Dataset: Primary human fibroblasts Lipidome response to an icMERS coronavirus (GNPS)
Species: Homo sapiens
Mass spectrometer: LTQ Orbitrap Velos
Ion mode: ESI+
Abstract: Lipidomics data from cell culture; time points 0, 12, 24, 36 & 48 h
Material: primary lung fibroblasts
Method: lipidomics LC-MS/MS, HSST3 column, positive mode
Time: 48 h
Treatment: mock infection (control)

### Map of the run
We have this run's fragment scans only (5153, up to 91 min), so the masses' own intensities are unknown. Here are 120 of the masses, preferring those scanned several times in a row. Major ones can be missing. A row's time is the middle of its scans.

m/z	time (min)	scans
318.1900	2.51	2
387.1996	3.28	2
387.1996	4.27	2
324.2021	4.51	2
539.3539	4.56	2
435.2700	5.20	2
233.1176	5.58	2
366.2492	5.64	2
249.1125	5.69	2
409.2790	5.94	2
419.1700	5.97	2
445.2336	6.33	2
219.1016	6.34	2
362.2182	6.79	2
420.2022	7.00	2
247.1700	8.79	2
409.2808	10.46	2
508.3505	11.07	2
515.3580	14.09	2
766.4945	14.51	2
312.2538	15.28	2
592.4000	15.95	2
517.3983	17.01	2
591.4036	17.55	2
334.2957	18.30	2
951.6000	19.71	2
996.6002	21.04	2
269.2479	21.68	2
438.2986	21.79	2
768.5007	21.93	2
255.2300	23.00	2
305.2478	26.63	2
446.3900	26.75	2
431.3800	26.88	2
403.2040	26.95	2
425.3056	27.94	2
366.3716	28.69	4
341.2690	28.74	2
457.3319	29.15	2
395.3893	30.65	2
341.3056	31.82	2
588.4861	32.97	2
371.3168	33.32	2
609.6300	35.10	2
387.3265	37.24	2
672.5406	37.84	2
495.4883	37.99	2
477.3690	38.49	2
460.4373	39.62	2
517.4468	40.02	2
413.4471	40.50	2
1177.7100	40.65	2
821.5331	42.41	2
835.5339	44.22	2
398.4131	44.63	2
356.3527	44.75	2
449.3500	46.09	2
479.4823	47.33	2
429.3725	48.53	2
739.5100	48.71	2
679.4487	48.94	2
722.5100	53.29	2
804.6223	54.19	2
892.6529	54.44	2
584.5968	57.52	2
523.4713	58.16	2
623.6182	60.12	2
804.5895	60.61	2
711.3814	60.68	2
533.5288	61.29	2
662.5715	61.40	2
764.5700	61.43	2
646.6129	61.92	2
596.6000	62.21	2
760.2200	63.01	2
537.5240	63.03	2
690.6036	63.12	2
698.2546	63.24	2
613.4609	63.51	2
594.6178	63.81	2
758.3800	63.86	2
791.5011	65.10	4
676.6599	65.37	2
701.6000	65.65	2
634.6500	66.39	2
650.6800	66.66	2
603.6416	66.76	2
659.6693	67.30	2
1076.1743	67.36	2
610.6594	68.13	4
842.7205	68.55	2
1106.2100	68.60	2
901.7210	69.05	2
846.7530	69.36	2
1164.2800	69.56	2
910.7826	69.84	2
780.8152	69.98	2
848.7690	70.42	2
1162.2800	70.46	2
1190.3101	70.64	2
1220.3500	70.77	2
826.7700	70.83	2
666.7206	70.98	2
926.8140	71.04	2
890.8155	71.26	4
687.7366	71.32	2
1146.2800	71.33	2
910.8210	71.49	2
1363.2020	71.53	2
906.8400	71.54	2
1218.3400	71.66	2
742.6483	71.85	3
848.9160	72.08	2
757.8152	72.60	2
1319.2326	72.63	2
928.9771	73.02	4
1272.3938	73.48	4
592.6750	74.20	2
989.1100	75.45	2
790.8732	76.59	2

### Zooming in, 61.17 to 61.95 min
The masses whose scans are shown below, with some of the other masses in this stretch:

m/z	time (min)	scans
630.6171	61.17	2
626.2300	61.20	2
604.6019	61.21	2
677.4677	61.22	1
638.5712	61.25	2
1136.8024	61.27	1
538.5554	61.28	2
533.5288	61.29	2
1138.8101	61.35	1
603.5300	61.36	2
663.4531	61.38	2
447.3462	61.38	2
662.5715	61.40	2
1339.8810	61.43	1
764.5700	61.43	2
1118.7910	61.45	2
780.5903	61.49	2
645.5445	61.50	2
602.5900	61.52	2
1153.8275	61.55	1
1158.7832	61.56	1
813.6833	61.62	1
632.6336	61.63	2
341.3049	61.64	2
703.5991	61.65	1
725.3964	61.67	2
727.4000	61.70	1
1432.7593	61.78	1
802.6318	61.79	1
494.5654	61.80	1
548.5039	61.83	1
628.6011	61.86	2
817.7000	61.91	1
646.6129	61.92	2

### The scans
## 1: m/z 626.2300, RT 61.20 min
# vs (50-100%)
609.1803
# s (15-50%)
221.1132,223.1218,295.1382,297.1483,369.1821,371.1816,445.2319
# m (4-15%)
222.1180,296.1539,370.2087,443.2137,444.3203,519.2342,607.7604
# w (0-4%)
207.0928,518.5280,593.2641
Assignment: Likely siloxane background ion. This scan alone may not settle the call.

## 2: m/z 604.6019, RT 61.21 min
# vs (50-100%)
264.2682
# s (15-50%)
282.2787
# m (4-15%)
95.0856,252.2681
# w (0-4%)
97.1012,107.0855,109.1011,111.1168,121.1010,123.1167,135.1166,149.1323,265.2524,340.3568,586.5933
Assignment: Fragments are those of a ceramide. Mass fits Cer 18:1;O2/22:0, C40H79NO3, as [M+H-H2O]+.
Assigned peaks: 282.2787 C18H36NO+ | 264.2682 C18H34N+ | 252.2681 C17H34N+ | 95.0856 C7H11+

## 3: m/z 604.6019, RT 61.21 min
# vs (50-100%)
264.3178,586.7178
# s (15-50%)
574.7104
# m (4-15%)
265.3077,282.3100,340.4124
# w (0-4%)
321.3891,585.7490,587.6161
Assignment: Composition C40H78NO2+; not identified further. This scan alone may not settle the call. Some main peaks are unassigned, so the spectrum may be mixed.

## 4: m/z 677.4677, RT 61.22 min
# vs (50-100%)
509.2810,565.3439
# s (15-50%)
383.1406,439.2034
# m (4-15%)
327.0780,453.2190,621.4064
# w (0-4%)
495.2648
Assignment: Best ion formula, uncertain: C43H66O4P+.
Assigned peaks: 621.4064 C39H58O4P+ loss of C4H8 | 565.3439 C35H50O4P+ | 509.2810 C31H42O4P+ | 453.2190 C27H34O4P+ | 439.2034 C26H32O4P+ | 383.1406 C22H24O4P+

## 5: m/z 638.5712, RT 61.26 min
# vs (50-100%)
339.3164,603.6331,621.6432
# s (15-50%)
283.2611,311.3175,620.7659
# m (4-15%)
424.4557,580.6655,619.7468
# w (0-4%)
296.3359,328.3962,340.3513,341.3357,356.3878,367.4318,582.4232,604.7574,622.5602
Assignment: Best ion formula, uncertain: C39H76NO5+. This scan alone may not settle the call.

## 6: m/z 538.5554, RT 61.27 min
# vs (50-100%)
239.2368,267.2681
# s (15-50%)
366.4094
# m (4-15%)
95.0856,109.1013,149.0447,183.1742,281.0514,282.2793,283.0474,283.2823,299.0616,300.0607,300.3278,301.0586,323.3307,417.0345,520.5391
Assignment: C35H72NO2+; most likely C35H71NO2 as [M+H]+. No structure assigned.
Assigned peaks: 366.4094 C25H52N+ | 323.3307 C22H43O+ | 300.3278 C19H42NO+ | 282.2793 C18H36NO+ | 267.2681 C18H35O+ | 239.2368 C16H31O+ | 183.1742 C12H23O+ | 109.1013 C8H13+ | 95.0856 C7H11+

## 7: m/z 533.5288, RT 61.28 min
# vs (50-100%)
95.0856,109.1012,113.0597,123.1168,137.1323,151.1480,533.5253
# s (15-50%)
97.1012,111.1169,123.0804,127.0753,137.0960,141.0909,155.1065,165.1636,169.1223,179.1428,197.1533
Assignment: C36H69O2+; most likely C36H68O2 as [M+H]+. No structure assigned.
Assigned peaks: 533.5253 C36H69O2+ (precursor) | 197.1533 C12H21O2+ | 179.1428 C12H19O+ | 169.1223 C10H17O2+ | 165.1636 C12H21+ | 155.1065 C9H15O2+ | 151.1480 C11H19+ | 141.0909 C8H13O2+ | 137.1323 C10H17+ | 137.0960 C9H13O+ | 127.0753 C7H11O2+ | 123.1168 C9H15+ | 123.0804 C8H11O+ | 113.0597 C6H9O2+ | 111.1169 C8H15+ | 109.1012 C8H13+ | 97.1012 C7H13+ | 95.0856 C7H11+

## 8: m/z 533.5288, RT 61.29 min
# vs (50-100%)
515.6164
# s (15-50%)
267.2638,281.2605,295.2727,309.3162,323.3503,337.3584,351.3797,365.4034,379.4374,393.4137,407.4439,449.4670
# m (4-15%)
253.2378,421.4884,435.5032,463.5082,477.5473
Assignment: Best ion formula, uncertain: C36H69O2+. Some main peaks are unassigned, so the spectrum may be mixed.

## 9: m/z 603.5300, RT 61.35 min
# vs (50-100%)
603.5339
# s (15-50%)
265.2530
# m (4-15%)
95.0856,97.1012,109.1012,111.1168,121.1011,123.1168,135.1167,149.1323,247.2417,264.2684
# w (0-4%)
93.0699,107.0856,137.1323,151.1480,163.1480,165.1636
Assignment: C39H71O4+; most likely C39H72O5 as [M+H-H2O]+. No structure assigned. Class: Glycerolipids.
Assigned peaks: 603.5339 C39H71O4+ (precursor) | 265.2530 C18H33O+ | 247.2417 C18H31+ | 165.1636 C12H21+ | 163.1480 C12H19+ | 151.1480 C11H19+ | 149.1323 C11H17+ | 137.1323 C10H17+ | 135.1167 C10H15+ | 123.1168 C9H15+ | 121.1011 C9H13+ | 111.1168 C8H15+ | 109.1012 C8H13+ | 107.0856 C8H11+ | 97.1012 C7H13+ | 95.0856 C7H11+ | 93.0699 C7H9+

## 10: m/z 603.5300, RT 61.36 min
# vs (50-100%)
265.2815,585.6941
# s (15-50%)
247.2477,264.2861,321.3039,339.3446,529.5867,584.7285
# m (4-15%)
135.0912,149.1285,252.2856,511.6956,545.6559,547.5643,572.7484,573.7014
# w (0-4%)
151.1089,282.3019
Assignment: Composition C39H71O4+; not identified further. This scan alone may not settle the call. Some main peaks are unassigned, so the spectrum may be mixed.

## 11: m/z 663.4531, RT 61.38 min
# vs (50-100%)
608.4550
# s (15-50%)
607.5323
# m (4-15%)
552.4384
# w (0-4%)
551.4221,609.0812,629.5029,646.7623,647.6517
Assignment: Composition C42H64O4P+; not identified further. This scan alone may not settle the call. Some main peaks are unassigned, so the spectrum may be mixed.

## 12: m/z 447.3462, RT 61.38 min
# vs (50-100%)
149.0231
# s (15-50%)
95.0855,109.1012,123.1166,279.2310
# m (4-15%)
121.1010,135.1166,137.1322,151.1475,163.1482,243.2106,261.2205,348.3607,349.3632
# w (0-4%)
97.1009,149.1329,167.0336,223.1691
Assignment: C28H47O4+; most likely C28H46O4 as [M+H]+. No structure assigned.
Assigned peaks: 279.2310 C18H31O2+ | 261.2205 C18H29O+ | 243.2106 C18H27+ | 163.1482 C12H19+ | 151.1475 C11H19+ | 149.0231 C8H5O3+ | 137.1322 C10H17+ | 135.1166 C10H15+ | 123.1166 C9H15+ | 121.1010 C9H13+ | 109.1012 C8H13+ | 95.0855 C7H11+
Candidates for C28H46O4 [M+H]+, with the chance of each: Didecyl phthalate, CCCCCCCCCCOC(=O)c1ccccc1C(=O)OCCCCCCCCCC (0.17) | CC(CCC(=O)OC(C)(C)C)C1CCC2C3C(O)CC4CC(=O)CCC4(C)C3CCC12C (0.07) | CC(CCC(=O)OCC=CCO)C1CCC2C3CCC4CC(O)CCC4(C)C3CCC12C (0.06) | CCOC(=O)CCC(C)C1CCC2C3CCC4CC(OC(C)=O)CCC4(C)C3CCC12C (0.03) | other (0.67)

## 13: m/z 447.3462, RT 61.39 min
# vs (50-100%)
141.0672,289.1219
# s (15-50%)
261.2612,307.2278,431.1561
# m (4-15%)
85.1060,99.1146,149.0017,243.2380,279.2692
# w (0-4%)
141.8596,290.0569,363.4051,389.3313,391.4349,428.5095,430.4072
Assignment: Best ion formula, uncertain: C28H47O4+. Some main peaks are unassigned, so the spectrum may be mixed.

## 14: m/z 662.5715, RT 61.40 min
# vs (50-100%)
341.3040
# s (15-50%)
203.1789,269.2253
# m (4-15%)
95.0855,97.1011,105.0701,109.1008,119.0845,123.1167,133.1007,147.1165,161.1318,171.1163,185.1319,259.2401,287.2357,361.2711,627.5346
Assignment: [M+NH4]+ of DG 18:0_20:4, C41H72O5 (rule-based lipid annotation). Chain lengths come from the fragments; sn-positions and double-bond positions are open.
Assigned peaks: 627.5346 C41H71O4+ loss of H2O + NH3 | 361.2711 C23H37O3+ | 341.3040 C21H41O3+ | 287.2357 C20H31O+ | 269.2253 C20H29+ | 259.2401 C19H31+ | 203.1789 C15H23+ | 185.1319 C14H17+ | 171.1163 C13H15+ | 161.1318 C12H17+ | 147.1165 C11H15+ | 133.1007 C10H13+ | 123.1167 C9H15+ | 119.0845 C9H11+ | 109.1008 C8H13+ | 105.0701 C8H9+ | 97.1011 C7H13+ | 95.0855 C7H11+

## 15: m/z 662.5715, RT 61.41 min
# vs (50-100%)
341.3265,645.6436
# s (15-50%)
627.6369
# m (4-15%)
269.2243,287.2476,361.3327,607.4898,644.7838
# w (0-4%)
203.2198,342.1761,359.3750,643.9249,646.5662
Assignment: Composition C41H76NO5+; not identified further. This scan alone may not settle the call. Some main peaks are unassigned, so the spectrum may be mixed.

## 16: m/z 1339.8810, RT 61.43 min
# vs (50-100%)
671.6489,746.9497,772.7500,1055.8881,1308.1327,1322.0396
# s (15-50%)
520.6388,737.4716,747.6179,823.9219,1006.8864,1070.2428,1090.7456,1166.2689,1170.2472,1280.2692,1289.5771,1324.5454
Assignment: Best ion formula, uncertain: C68H127N2O23+. This ion alone may not settle the call. Some main peaks are unassigned, so the spectrum may be mixed.

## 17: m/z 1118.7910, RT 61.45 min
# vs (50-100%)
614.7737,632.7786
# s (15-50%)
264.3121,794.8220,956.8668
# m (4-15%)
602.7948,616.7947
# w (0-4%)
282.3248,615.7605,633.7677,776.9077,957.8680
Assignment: Composition C60H112NO17+; not identified further. This scan alone may not settle the call. Some main peaks are unassigned, so the spectrum may be mixed.

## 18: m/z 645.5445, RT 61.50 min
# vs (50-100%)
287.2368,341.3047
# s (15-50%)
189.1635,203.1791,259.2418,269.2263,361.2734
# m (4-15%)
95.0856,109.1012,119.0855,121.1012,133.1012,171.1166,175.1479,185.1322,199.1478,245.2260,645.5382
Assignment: C41H73O5+; most likely C41H72O5 as [M+H]+. No structure assigned. Class: Glycerolipids.
Assigned peaks: 645.5382 C41H73O5+ (precursor) | 361.2734 C23H37O3+ | 341.3047 C21H41O3+ | 287.2368 C20H31O+ | 269.2263 C20H29+ | 259.2418 C19H31+ | 245.2260 C18H29+ | 203.1791 C15H23+ | 199.1478 C15H19+ | 189.1635 C14H21+ | 185.1322 C14H17+ | 175.1479 C13H19+ | 171.1166 C13H15+ | 133.1012 C10H13+ | 121.1012 C9H13+ | 119.0855 C9H11+ | 109.1012 C8H13+ | 95.0856 C7H11+

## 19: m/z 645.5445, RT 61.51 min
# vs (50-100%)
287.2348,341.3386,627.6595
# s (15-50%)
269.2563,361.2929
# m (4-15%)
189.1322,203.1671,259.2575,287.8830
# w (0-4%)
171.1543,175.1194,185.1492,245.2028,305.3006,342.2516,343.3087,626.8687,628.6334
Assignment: Best ion formula, uncertain: C41H73O5+. This scan alone may not settle the call.

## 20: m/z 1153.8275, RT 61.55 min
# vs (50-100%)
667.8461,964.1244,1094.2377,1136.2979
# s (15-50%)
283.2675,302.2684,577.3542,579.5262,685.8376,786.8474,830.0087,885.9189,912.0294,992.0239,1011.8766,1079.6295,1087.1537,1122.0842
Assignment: Best ion formula, uncertain: C60H117N2O18+. Some main peaks are unassigned, so the spectrum may be mixed.

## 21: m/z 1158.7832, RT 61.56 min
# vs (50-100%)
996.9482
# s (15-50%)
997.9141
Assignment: Best ion formula, uncertain: C60H113NNaO18+. This scan alone may not settle the call.

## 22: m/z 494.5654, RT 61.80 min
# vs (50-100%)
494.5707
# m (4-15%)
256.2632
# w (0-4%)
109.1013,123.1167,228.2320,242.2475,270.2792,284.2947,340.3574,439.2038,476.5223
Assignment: Fragments with one fitting formula: 123.1167 C9H15+, 109.1013 C8H13+. Formula: undetermined. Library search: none.

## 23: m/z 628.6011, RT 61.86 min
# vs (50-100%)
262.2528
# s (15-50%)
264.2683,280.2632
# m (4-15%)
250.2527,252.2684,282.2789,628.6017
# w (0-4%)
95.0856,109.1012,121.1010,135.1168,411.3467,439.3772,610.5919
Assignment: Lipid: Cer 42:3;O2 (C42H79NO3, [M+H-H2O]+). Sum composition; the individual chains are not resolved.
Assigned peaks: 628.6017 C42H78NO2+ (precursor) | 282.2789 C18H36NO+ | 280.2632 C18H34NO+ | 264.2683 C18H34N+ | 262.2528 C18H32N+ | 252.2684 C17H34N+ | 250.2527 C17H32N+

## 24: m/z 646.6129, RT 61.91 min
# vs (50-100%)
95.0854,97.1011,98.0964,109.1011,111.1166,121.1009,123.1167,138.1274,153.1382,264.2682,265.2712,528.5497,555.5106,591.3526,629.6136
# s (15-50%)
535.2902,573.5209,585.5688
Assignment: Lipid: Cer 42:3;O2 (C42H79NO3, [M+H]+). Sum composition; the individual chains are not resolved.
Assigned peaks: 629.6136 C42H79NO2+• | 573.5209 C38H69O3+ loss of C4H11N | 528.5497 C37H70N+ | 264.2682 C18H34N+ | 138.1274 C9H16N+ | 123.1167 C9H15+ | 121.1009 C9H13+ | 111.1166 C8H15+ | 109.1011 C8H13+ | 98.0964 C6H12N+ | 97.1011 C7H13+ | 95.0854 C7H11+

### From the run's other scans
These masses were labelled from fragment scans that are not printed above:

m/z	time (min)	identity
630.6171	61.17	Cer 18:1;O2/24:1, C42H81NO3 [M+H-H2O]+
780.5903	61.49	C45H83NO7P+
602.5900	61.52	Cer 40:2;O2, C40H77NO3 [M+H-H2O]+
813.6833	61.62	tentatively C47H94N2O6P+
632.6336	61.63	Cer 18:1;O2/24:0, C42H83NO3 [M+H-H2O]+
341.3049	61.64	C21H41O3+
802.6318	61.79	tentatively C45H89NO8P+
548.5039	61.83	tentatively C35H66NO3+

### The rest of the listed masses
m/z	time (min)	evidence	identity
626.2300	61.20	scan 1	probably a siloxane background ion
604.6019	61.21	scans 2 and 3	Cer 18:1;O2/22:0, C40H79NO3 [M+H-H2O]+
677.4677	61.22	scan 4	tentatively C43H66O4P+
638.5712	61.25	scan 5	tentatively C39H76NO5+
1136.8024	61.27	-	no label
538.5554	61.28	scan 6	probably C35H71NO2 [M+H]+
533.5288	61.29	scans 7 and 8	probably C36H68O2 [M+H]+
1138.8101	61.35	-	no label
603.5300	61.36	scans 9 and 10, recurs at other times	probably C39H72O5 [M+H-H2O]+ (perhaps background, or a peak's tail)
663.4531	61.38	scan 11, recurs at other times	probably C42H64O4P+ (the spectrum may be mixed) (perhaps background, or a peak's tail)
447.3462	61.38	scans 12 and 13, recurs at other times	probably C28H46O4 [M+H]+ (perhaps background, or a peak's tail)
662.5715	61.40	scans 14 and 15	DG 18:0_20:4, C41H72O5 [M+NH4]+
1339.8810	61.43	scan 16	tentatively C68H127N2O23+ (the spectrum may be mixed)
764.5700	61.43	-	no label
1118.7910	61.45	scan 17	probably C60H112NO17+ (the spectrum may be mixed)
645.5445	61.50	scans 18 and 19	probably C41H72O5 [M+H]+
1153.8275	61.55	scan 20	tentatively C60H117N2O18+ (the spectrum may be mixed)
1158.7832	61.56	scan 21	tentatively C60H113NNaO18+
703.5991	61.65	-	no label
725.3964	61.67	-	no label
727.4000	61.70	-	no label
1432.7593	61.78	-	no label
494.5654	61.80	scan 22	no label
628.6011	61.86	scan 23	Cer 42:3;O2, C42H79NO3 [M+H-H2O]+
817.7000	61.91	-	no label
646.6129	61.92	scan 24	Cer 42:3;O2, C42H79NO3 [M+H]+